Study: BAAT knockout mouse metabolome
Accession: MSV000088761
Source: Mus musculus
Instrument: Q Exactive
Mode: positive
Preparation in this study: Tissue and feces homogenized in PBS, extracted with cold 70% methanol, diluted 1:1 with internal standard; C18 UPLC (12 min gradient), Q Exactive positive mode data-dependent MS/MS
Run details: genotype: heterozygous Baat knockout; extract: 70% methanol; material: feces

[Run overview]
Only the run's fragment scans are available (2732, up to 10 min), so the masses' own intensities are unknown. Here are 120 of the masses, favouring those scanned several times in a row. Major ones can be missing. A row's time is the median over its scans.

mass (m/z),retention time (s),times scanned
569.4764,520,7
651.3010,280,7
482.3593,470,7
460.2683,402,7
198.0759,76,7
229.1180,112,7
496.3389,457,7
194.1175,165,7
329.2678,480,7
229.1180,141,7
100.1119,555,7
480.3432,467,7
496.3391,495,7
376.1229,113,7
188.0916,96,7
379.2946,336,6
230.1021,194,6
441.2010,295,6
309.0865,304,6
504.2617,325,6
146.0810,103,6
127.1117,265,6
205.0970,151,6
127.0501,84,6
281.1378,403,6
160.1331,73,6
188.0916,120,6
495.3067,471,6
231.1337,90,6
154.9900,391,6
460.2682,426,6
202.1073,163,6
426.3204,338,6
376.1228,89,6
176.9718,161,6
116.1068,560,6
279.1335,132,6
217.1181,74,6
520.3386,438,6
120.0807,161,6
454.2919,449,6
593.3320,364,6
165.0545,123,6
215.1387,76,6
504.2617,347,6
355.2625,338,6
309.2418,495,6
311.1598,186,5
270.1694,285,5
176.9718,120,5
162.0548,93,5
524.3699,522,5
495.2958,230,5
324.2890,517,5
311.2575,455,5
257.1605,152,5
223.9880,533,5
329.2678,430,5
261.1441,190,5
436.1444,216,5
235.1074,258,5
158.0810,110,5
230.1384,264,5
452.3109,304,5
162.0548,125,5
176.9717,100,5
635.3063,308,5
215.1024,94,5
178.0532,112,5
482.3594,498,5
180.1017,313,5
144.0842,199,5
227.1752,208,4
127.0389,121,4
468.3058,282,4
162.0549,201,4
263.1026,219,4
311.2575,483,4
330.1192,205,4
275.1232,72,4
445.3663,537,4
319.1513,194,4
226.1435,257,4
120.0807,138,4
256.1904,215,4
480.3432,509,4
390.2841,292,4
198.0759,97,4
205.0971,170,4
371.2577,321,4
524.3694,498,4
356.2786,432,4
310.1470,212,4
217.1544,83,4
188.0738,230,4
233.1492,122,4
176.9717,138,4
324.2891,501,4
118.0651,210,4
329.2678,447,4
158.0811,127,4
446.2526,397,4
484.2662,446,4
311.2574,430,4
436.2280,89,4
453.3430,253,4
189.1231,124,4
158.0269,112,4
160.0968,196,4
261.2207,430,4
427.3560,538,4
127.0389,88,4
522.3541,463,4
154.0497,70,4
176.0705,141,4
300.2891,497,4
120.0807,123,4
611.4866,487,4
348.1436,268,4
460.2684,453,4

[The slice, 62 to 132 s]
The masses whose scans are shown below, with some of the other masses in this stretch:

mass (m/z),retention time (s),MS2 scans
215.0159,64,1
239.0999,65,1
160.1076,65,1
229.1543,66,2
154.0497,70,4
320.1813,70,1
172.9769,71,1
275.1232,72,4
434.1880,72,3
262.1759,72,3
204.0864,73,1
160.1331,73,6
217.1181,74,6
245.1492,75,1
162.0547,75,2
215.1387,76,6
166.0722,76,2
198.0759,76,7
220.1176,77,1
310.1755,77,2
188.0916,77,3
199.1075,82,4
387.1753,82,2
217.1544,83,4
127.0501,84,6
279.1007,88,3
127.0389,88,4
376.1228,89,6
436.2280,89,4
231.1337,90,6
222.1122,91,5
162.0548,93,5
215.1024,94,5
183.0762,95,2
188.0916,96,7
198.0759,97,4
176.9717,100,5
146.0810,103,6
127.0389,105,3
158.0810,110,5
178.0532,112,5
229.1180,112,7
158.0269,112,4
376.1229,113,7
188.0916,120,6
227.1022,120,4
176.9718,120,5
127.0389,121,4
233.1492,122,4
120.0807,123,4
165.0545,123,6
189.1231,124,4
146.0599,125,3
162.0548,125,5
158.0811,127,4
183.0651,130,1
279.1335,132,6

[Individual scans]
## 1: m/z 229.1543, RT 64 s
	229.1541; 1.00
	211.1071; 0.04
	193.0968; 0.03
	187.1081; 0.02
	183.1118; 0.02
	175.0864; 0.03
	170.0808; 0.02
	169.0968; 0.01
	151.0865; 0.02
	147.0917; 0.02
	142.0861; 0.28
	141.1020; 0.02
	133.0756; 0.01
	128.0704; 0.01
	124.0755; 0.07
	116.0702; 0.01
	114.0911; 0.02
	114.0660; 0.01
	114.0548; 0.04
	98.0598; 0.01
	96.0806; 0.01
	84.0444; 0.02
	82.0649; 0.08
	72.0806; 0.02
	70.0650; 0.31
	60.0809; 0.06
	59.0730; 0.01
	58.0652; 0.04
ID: Tentatively Tmap, CC(C(=O)N1CCCC1C(=O)[O-])[N+](C)(C)C (C11H21N2O3, [M]+).
Chance of each structure for C11H20N2O3 [M]+: Tmap, CC(C(=O)N1CCCC1C(=O)[O-])[N+](C)(C)C: 0.66; not listed: 0.34
Annotated peaks: 229.1541: C11H21N2O3+ precursor; 187.1081: C8H15N2O3+ (loss of C3H6); 183.1118: C9H15N2O2+ (loss of C2H6O); 170.0808: C8H12NO3+ (loss of C3H9N); 151.0865: C8H11N2O+; 147.0917: C9H11N2+; 142.0861: C7H12NO2+ (loss of C4H9NO); 141.1020: C7H13N2O+ (loss of C4H8O2); 133.0756: C8H9N2+; 128.0704: C6H10NO2+ (loss of C5H11NO); 124.0755: C7H10NO+ (loss of C4H11NO2); 116.0702: C5H10NO2+ (loss of C6H11NO); 114.0911: C6H12NO+ (loss of C5H9NO2); 114.0548: C5H8NO2+ (loss of C6H13NO); 84.0444: C4H6NO+ (loss of C7H15NO2); 82.0649: C5H8N+ (loss of C6H13NO3); 72.0806: C4H10N+ (loss of C7H11NO3); 70.0650: C4H8N+ (loss of C7H13NO3); 60.0809: C3H10N+ (loss of C8H11NO3); 58.0652: C3H8N+ (loss of C8H13NO3)

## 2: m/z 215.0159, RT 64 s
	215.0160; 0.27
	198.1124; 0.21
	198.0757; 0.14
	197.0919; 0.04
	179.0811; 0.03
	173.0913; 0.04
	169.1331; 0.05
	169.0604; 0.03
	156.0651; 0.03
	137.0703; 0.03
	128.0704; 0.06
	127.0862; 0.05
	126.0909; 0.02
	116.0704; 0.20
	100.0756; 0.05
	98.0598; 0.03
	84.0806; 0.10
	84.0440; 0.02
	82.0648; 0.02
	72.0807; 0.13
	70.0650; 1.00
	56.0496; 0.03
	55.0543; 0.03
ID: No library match. Formula: undetermined.

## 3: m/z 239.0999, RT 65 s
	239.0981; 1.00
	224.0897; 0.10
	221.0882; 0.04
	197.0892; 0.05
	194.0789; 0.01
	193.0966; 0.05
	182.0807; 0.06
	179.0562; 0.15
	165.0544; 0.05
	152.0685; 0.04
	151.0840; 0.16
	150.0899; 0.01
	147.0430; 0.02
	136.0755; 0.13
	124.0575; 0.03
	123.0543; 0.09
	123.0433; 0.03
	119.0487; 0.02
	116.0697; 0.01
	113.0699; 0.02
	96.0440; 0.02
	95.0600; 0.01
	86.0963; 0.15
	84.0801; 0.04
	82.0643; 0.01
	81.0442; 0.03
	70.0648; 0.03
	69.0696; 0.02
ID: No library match. Formula: undetermined. Losses from the precursor: C2H2O to 197.0892. Fragments with one fitting formula: 96.0440 C5H6NO+, 95.0600 C5H7N2+, 86.0963 C5H12N+, 84.0801 C5H10N+, 81.0442 C4H5N2+, 70.0648 C4H8N+, 69.0696 C5H9+. Possible markers: 86.0963 (leucine or isoleucine immonium), 84.0801 (lysine or pipecolate immonium), 70.0648 (proline immonium).

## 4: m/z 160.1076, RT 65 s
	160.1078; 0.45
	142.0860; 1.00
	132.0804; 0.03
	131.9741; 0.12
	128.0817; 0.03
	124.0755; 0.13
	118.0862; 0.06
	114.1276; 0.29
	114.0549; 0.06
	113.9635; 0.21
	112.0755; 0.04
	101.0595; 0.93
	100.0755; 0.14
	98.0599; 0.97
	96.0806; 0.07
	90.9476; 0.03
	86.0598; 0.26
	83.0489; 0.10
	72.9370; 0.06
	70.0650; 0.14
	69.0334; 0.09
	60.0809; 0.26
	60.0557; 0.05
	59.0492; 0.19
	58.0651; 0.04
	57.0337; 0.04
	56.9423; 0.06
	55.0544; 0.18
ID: Tentative composition C6H14N3O2+.
Chance of each structure for C6H13N3O2 [M+H]+: delta-guanidinovaleric acid, N=C(N)NCCCCC(=O)O: 0.19; 4-(diaminomethylideneamino)-2-methylbutanoic acid, CC(CCN=C(N)N)C(=O)O: 0.03; not listed: 0.78
Annotated peaks: 160.1078: C6H14N3O2+ precursor; 118.0862: C5H12NO2+ (loss of CH2N2); 114.0549: C5H8NO2+ (loss of CH6N2); 101.0595: C5H9O2+ (loss of CH5N3); 100.0755: C5H10NO+ (loss of CH4N2O); 98.0599: C5H8NO+ (loss of CH6N2O); 86.0598: C4H8NO+ (loss of C2H6N2O); 83.0489: C5H7O+ (loss of CH7N3O); 70.0650: C4H8N+ (loss of C2H6N2O2); 69.0334: C4H5O+ (loss of C2H9N3O); 60.0809: C3H10N+ (loss of C3H4N2O2); 59.0492: C3H7O+ (loss of C3H7N3O); 57.0337: C3H5O+ (loss of C3H9N3O); 55.0544: C4H7+ (loss of C2H7N3O2)

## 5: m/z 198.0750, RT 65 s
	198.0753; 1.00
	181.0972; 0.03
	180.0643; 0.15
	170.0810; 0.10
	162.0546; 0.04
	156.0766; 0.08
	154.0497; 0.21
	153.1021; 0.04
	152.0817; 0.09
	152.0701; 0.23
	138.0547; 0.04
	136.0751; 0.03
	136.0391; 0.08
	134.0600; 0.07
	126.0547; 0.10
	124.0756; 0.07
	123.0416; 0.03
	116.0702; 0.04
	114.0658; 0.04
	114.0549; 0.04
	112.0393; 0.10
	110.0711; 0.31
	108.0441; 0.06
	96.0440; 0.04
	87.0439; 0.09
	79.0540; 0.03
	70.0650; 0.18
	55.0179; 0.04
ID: Composition C9H12NO4+; not identified further.
Annotated peaks: 198.0753: C9H12NO4+ precursor; 180.0643: C9H10NO3+ (loss of H2O); 170.0810: C8H12NO3+ (loss of CO); 162.0546: C9H8NO2+ (loss of 2 H2O); 154.0497: C7H8NO3+ (loss of C2H4O); 152.0701: C8H10NO2+ (loss of CH2O2); 138.0547: C7H8NO2+ (loss of C2H4O2); 136.0751: C8H10NO+ (loss of CH2O3); 136.0391: C7H6NO2+ (loss of C2H6O2); 134.0600: C8H8NO+ (loss of CH2O2 + H2O); 126.0547: C6H8NO2+ (loss of C3H4O2); 124.0756: C7H10NO+ (loss of C2H2O3); 116.0702: C5H10NO2+ (loss of C4H2O2); 114.0549: C5H8NO2+ (loss of C4H4O2); 112.0393: C5H6NO2+ (loss of C4H6O2); 108.0441: C6H6NO+ (loss of C3H6O3); 96.0440: C5H6NO+ (loss of C4H6O3); 87.0439: C4H7O2+ (loss of C5H5NO2); 79.0540: C6H7+ (loss of C3H5NO4); 70.0650: C4H8N+ (loss of C5H4O4); 55.0179: C3H3O+ (loss of C6H9NO3)

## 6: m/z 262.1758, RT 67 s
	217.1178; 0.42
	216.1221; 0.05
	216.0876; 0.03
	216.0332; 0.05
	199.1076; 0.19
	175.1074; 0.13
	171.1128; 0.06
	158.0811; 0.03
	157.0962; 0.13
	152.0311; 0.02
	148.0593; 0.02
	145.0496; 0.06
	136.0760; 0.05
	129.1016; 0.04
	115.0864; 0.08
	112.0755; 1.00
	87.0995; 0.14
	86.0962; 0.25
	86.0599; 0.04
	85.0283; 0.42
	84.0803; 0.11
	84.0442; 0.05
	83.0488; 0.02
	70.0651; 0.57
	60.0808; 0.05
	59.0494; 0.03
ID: Tentative composition C11H24N3O4+.
Annotated peaks: 217.1178: C9H17N2O4+ (loss of C2H7N); 216.1221: C10H18NO4+ (loss of CH6N2); 199.1076: C9H15N2O3+; 175.1074: C7H15N2O3+ (loss of C4H9NO); 171.1128: C8H15N2O2+ (loss of C3H9NO2); 157.0962: C7H13N2O2+ (loss of C4H11NO2); 145.0496: C6H9O4+ (loss of C5H15N3); 136.0760: C8H10NO+; 129.1016: C6H13N2O+ (loss of C5H11NO3); 115.0864: C5H11N2O+ (loss of C6H13NO3); 112.0755: C6H10NO+ (loss of C5H14N2O3); 86.0962: C5H12N+ (loss of C6H12N2O4); 86.0599: C4H8NO+ (loss of C7H16N2O3); 85.0283: C4H5O2+ (loss of C7H19N3O2); 84.0803: C5H10N+ (loss of C6H14N2O4); 84.0442: C4H6NO+ (loss of C7H18N2O3); 70.0651: C4H8N+ (loss of C7H16N2O4); 60.0808: C3H10N+

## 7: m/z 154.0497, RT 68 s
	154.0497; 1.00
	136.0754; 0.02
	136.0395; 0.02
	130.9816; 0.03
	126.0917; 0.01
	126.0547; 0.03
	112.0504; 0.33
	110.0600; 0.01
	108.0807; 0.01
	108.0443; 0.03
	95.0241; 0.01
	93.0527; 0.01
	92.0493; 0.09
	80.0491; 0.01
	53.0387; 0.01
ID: Composition C7H8NO3+; not identified further. Possibly formed in the source.

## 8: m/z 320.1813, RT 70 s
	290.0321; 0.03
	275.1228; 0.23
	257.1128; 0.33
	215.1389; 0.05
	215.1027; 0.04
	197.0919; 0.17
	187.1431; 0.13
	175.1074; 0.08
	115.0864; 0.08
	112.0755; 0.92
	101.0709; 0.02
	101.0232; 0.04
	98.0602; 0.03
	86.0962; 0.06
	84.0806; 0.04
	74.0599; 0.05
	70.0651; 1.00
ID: Tentative composition C13H26N3O6+. Another ion of the same compound would help confirm this.
Annotated peaks: 275.1228: C11H19N2O6+ (loss of C2H7N); 257.1128: C11H17N2O5+; 215.1389: C10H19N2O3+ (loss of C3H7NO3); 215.1027: C9H15N2O4+ (loss of C4H11NO2); 187.1431: C9H19N2O2+ (loss of C4H7NO4); 175.1074: C7H15N2O3+ (loss of C6H11NO3); 115.0864: C5H11N2O+; 112.0755: C6H10NO+; 86.0962: C5H12N+; 84.0806: C5H10N+; 74.0599: C3H8NO+; 70.0651: C4H8N+

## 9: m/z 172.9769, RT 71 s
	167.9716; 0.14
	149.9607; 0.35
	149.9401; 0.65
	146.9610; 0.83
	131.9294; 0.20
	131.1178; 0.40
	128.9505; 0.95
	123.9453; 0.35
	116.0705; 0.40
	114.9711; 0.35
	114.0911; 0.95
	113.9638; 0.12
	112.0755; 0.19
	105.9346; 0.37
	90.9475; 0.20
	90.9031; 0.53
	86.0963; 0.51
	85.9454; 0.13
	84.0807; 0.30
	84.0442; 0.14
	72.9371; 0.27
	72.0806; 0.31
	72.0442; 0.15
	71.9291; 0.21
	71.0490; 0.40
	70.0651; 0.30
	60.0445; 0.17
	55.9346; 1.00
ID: Likely inorganic or metal-containing ion.

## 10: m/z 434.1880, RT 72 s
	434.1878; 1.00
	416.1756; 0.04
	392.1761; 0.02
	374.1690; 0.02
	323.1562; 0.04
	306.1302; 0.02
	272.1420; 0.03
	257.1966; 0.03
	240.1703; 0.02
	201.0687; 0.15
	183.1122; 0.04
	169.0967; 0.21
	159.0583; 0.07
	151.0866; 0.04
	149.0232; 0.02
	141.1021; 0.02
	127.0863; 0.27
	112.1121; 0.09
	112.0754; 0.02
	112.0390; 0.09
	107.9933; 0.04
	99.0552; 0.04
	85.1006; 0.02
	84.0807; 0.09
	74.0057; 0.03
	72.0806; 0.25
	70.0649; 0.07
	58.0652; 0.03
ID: Tentative composition C17H32N5O4S2+.
Annotated peaks: 434.1878: C17H32N5O4S2+ precursor; 323.1562: C12H27N4O2S2+ (loss of C5H5NO2); 306.1302: C12H24N3O2S2+ (loss of C5H8N2O2); 272.1420: C12H22N3O2S+ (loss of C5H10N2O2S); 257.1966: C12H25N4O2+ (loss of C5H7NO2S2); 240.1703: C12H22N3O2+ (loss of C5H10N2O2S2); 183.1122: C9H15N2O2+; 169.0967: C8H13N2O2+; 159.0583: C6H11N2OS+; 151.0866: C8H11N2O+; 149.0232: C8H5O3+; 141.1021: C7H13N2O+; 127.0863: C6H11N2O+; 112.1121: C7H14N+; 112.0754: C6H10NO+; 112.0390: C5H6NO2+; 107.9933: C2H6NS2+; 99.0552: C4H7N2O+; 85.1006: C6H13+; 84.0807: C5H10N+; 74.0057: C2H4NS+; 72.0806: C4H10N+; 70.0649: C4H8N+; 58.0652: C3H8N+

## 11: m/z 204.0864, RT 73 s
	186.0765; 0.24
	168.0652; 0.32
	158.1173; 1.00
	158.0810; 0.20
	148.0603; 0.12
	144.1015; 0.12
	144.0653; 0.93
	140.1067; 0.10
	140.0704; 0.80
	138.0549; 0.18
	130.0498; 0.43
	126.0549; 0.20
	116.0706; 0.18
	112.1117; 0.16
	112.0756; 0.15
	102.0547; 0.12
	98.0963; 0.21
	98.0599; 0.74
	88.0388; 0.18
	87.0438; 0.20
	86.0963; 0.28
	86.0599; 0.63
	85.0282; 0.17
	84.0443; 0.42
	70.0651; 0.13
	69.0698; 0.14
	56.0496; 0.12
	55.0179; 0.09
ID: C8H14NO5+; most likely C8H13NO5 as [M+H]+. No structure assigned.
Chance of each structure for C8H13NO5 [M+H]+: 2-(propanoylamino)pentanedioic acid, CCC(=O)NC(CCC(=O)O)C(=O)O: 0.24; not listed: 0.76
Annotated peaks: 186.0765: C8H12NO4+ (loss of H2O); 168.0652: C8H10NO3+ (loss of 2 H2O); 158.0810: C7H12NO3+ (loss of CH2O2); 148.0603: C5H10NO4+ (loss of C3H4O); 144.0653: C6H10NO3+ (loss of C2H4O2); 140.0704: C7H10NO2+ (loss of CH2O2 + H2O); 138.0549: C7H8NO2+; 130.0498: C5H8NO3+ (loss of C3H6O2); 126.0549: C6H8NO2+ (loss of C2H6O3); 116.0706: C5H10NO2+ (loss of C3H4O3); 112.0756: C6H10NO+ (loss of C2H4O4); 102.0547: C4H8NO2+ (loss of C4H6O3); 98.0963: C6H12N+ (loss of C2H2O5); 98.0599: C5H8NO+ (loss of C3H6O4); 88.0388: C3H6NO2+ (loss of C5H8O3); 87.0438: C4H7O2+ (loss of C4H7NO3); 86.0963: C5H12N+ (loss of C3H2O5); 86.0599: C4H8NO+ (loss of C4H6O4); 85.0282: C4H5O2+ (loss of C4H9NO3); 84.0443: C4H6NO+ (loss of C4H8O4); 70.0651: C4H8N+ (loss of C4H6O5); 69.0698: C5H9+ (loss of C3H5NO5); 56.0496: C3H6N+ (loss of C5H8O5); 55.0179: C3H3O+ (loss of C5H11NO4)

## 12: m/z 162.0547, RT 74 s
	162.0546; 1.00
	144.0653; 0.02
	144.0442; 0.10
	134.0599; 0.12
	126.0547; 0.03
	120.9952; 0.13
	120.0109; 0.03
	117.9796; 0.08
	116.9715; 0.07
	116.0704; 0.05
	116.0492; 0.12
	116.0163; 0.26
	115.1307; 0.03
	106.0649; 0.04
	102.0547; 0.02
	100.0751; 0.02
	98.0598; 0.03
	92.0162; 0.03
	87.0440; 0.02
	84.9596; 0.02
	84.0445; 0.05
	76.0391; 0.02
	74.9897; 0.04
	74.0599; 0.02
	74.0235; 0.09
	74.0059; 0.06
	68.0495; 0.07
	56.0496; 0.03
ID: C9H8NO2+; most likely C9H7NO2 as [M+H]+. No structure assigned.

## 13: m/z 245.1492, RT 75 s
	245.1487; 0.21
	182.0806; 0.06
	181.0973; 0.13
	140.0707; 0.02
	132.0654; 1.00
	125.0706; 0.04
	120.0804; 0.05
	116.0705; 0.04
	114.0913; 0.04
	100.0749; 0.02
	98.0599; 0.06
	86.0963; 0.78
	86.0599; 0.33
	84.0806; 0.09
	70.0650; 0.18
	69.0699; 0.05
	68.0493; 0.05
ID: Tentatively CC(C)CC(N)C(=O)N1CC(O)CC1C(=O)O or a related isomer (C11H20N2O4, [M+H]+).
Annotated peaks: 245.1487: C11H21N2O4+ precursor; 182.0806: C9H12NO3+; 181.0973: C9H13N2O2+; 132.0654: C5H10NO3+ (loss of C6H11NO); 125.0706: C6H9N2O+ (loss of C5H12O3); 120.0804: C8H10N+; 98.0599: C5H8NO+ (loss of C6H13NO3); 86.0963: C5H12N+ (loss of C6H9NO4); 86.0599: C4H8NO+ (loss of C7H13NO3); 84.0806: C5H10N+ (loss of C6H11NO4); 70.0650: C4H8N+ (loss of C7H13NO4); 69.0699: C5H9+ (loss of C6H12N2O4); 68.0493: C4H6N+ (loss of C7H15NO4)

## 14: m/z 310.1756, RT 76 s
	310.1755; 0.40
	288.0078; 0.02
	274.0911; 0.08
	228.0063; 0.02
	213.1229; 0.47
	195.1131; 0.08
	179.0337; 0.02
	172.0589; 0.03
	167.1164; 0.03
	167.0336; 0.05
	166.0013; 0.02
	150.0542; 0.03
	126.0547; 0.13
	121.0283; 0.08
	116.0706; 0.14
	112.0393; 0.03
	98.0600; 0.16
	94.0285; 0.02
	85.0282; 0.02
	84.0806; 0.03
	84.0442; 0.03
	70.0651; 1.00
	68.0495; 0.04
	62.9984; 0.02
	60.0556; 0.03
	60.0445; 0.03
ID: [M+H]+ of C15H23N3O4; probably Pro-Pro-Pro, O=C(O)C1CCCN1C(=O)C1CCCN1C(=O)C1CCCN1 or a near isomer.
Annotated peaks: 310.1755: C15H24N3O4+ precursor; 213.1229: C10H17N2O3+ (loss of C5H7NO); 195.1131: C10H15N2O2+ (loss of C5H9NO2); 167.0336: C8H7O4+ (loss of C7H17N3); 126.0547: C6H8NO2+ (loss of C9H16N2O2); 121.0283: C7H5O2+ (loss of C8H19N3O2); 116.0706: C5H10NO2+ (loss of C10H14N2O2); 98.0600: C5H8NO+; 70.0651: C4H8N+; 68.0495: C4H6N+

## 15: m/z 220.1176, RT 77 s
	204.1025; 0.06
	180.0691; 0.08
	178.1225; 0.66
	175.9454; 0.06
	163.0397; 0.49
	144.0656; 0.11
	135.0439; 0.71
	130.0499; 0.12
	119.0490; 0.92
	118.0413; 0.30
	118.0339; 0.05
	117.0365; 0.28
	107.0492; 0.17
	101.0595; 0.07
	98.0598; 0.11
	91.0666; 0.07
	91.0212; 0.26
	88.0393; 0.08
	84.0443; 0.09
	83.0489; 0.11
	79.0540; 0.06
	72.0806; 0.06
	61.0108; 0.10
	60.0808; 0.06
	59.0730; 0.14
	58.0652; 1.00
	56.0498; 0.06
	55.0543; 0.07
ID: C9H18NO5+; most likely C9H17NO5 as [M+H]+. No structure assigned. This scan alone may not settle the call.
Annotated peaks: 144.0656: C6H10NO3+ (loss of C3H8O2); 135.0439: C8H7O2+; 130.0499: C5H8NO3+ (loss of C4H10O2); 119.0490: C8H7O+; 118.0413: C8H6O+•; 107.0492: C7H7O+; 101.0595: C5H9O2+ (loss of C4H9NO3); 98.0598: C5H8NO+ (loss of C4H10O4); 88.0393: C3H6NO2+ (loss of C6H12O3); 84.0443: C4H6NO+ (loss of C5H12O4); 83.0489: C5H7O+ (loss of C4H11NO4); 79.0540: C6H7+; 72.0806: C4H10N+ (loss of C5H8O5); 60.0808: C3H10N+ (loss of C6H8O5); 58.0652: C3H8N+ (loss of C6H10O5); 56.0498: C3H6N+ (loss of C6H12O5); 55.0543: C4H7+ (loss of C5H11NO5)

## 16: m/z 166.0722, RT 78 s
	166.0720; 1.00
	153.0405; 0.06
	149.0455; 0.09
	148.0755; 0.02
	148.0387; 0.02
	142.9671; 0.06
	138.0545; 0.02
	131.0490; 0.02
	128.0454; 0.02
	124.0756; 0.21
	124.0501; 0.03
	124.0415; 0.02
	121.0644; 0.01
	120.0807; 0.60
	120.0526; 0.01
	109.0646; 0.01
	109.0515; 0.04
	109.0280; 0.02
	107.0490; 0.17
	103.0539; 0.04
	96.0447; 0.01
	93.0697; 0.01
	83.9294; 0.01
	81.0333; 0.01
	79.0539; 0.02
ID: Tentative composition C6H8N5O+.

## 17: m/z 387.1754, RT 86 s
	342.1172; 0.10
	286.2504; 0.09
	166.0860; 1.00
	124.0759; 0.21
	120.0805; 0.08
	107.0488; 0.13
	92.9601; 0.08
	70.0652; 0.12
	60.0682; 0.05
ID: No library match. Tentative formulas, best first: C17H27N2O8+ 0.59. Assuming C17H27N2O8+: fragments: 342.1172 C15H20NO8+, 166.0860 C9H12NO2+, 124.0759 C7H10NO+, 120.0805 C8H10N+, 107.0488 C7H7O+, 70.0652 C4H8N+.

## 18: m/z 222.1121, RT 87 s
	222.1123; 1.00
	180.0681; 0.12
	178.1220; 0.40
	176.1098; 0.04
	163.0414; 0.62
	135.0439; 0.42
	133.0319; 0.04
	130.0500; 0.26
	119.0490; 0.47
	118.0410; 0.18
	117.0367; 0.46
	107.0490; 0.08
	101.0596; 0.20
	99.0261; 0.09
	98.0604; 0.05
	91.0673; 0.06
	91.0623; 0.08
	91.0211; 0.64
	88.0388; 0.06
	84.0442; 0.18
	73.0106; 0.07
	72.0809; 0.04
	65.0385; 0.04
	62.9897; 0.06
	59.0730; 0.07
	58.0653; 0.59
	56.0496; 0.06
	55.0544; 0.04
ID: Tentative composition C12H16NO3+.
Annotated peaks: 222.1123: C12H16NO3+ precursor; 178.1220: C11H16NO+ (loss of CO2); 135.0439: C8H7O2+ (loss of C4H9NO); 130.0500: C5H8NO3+ (loss of C7H8); 119.0490: C8H7O+ (loss of C4H9NO2); 107.0490: C7H7O+ (loss of C5H9NO2); 101.0596: C5H9O2+ (loss of C7H7NO); 98.0604: C5H8NO+ (loss of C7H8O2); 88.0388: C3H6NO2+ (loss of C9H10O); 84.0442: C4H6NO+ (loss of C8H10O2); 72.0809: C4H10N+ (loss of C8H6O3); 65.0385: C5H5+ (loss of C7H11NO3); 58.0653: C3H8N+ (loss of C9H8O3); 56.0496: C3H6N+ (loss of C9H10O3); 55.0544: C4H7+ (loss of C8H9NO3)

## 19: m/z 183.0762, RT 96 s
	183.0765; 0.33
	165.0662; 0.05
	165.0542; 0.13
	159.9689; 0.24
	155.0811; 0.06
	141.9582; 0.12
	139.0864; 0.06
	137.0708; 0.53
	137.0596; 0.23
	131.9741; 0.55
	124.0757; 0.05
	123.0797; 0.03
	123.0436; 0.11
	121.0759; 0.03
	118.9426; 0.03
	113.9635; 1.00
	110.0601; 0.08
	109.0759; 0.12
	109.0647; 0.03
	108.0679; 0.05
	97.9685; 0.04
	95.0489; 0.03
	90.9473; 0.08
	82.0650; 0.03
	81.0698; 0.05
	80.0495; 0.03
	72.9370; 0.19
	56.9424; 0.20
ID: Tentative composition C8H11N2O3+. The call may need more than this one scan. Some main peaks are unassigned, so the spectrum may be mixed.

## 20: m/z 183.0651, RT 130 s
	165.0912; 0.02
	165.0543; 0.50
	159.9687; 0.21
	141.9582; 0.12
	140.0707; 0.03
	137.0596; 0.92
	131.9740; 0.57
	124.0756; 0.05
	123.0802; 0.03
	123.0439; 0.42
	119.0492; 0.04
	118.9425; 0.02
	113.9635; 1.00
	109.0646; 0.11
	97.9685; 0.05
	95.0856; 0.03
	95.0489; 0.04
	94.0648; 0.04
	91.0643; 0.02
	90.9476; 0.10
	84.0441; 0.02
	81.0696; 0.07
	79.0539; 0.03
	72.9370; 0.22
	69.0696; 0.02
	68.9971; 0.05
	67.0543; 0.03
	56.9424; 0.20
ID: C9H11O4+; most likely C9H10O4 as [M+H]+. No structure assigned. Some main peaks are unassigned, so the spectrum may be mixed.

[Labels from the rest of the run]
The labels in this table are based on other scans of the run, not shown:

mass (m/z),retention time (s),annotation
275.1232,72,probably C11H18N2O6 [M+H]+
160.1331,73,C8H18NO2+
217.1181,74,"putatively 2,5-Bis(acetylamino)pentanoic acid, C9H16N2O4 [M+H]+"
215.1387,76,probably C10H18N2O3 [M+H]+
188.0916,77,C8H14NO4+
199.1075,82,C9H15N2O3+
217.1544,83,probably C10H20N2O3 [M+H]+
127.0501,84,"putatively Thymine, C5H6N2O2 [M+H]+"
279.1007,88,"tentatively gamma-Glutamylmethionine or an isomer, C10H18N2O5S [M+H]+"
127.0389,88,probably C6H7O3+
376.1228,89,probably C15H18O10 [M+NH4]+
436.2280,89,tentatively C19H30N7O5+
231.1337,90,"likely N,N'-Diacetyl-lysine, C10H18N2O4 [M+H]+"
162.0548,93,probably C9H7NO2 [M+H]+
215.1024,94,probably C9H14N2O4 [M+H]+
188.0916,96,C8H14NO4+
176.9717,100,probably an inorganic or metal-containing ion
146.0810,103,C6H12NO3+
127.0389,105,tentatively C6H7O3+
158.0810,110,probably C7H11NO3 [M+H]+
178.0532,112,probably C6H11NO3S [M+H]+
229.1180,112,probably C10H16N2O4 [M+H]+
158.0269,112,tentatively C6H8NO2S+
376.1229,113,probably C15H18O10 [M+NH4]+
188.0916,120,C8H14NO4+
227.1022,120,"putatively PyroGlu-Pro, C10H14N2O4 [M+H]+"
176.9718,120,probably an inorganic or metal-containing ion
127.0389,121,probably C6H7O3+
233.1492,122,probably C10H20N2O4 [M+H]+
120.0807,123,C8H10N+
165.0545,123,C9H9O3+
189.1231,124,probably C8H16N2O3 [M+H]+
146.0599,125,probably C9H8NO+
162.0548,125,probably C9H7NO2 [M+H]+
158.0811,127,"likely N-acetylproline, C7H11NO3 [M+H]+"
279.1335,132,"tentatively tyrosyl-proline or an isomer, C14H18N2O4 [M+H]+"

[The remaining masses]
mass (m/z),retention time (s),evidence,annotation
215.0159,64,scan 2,not assigned
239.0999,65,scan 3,not assigned
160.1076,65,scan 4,tentatively C6H14N3O2+
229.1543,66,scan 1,"tentatively Tmap, C11H21N2O3 [M]+"
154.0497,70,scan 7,probably C7H8NO3+
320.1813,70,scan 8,tentatively C13H26N3O6+
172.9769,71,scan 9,probably an inorganic or metal-containing ion
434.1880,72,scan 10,tentatively C17H32N5O4S2+
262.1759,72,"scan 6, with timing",probably [M+NH4]+ of the molecule that gives 245.1492 (tentatively CC(C)CC(N)C(=O)N1CC(O)CC1C(=O)O or an isomer)
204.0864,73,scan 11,probably C8H13NO5 [M+H]+
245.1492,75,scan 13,"tentatively CC(C)CC(N)C(=O)N1CC(O)CC1C(=O)O or an isomer, C11H20N2O4 [M+H]+"
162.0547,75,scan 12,probably C9H7NO2 [M+H]+
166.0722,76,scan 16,tentatively C6H8N5O+
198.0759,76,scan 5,C9H12NO4+
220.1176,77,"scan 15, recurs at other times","probably C9H17NO5 [M+H]+ (perhaps background, or a peak's tail)"
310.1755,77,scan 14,"likely Pro-Pro-Pro or an isomer, C15H23N3O4 [M+H]+"
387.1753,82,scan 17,not assigned
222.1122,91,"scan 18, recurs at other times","tentatively C12H16NO3+ (perhaps background, or a peak's tail)"
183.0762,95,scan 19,tentatively C8H11N2O3+ (the spectrum may be mixed)
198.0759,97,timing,probably [M+H-NH3]+ of the molecule that gives 215.1024 (C9H14N2O4)
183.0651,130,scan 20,probably C9H10O4 [M+H]+ (the spectrum may be mixed)

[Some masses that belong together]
- At 75 s, 2 masses probably come from one molecule, tentatively CC(C)CC(N)C(=O)N1CC(O)CC1C(=O)O or an isomer (C11H20N2O4): 245.1492 [M+H]+ and 262.1759 [M+NH4]+.
- At 94 s, 2 masses probably come from one molecule, C9H14N2O4: 215.1024 [M+H]+ and 198.0759 [M+H-NH3]+.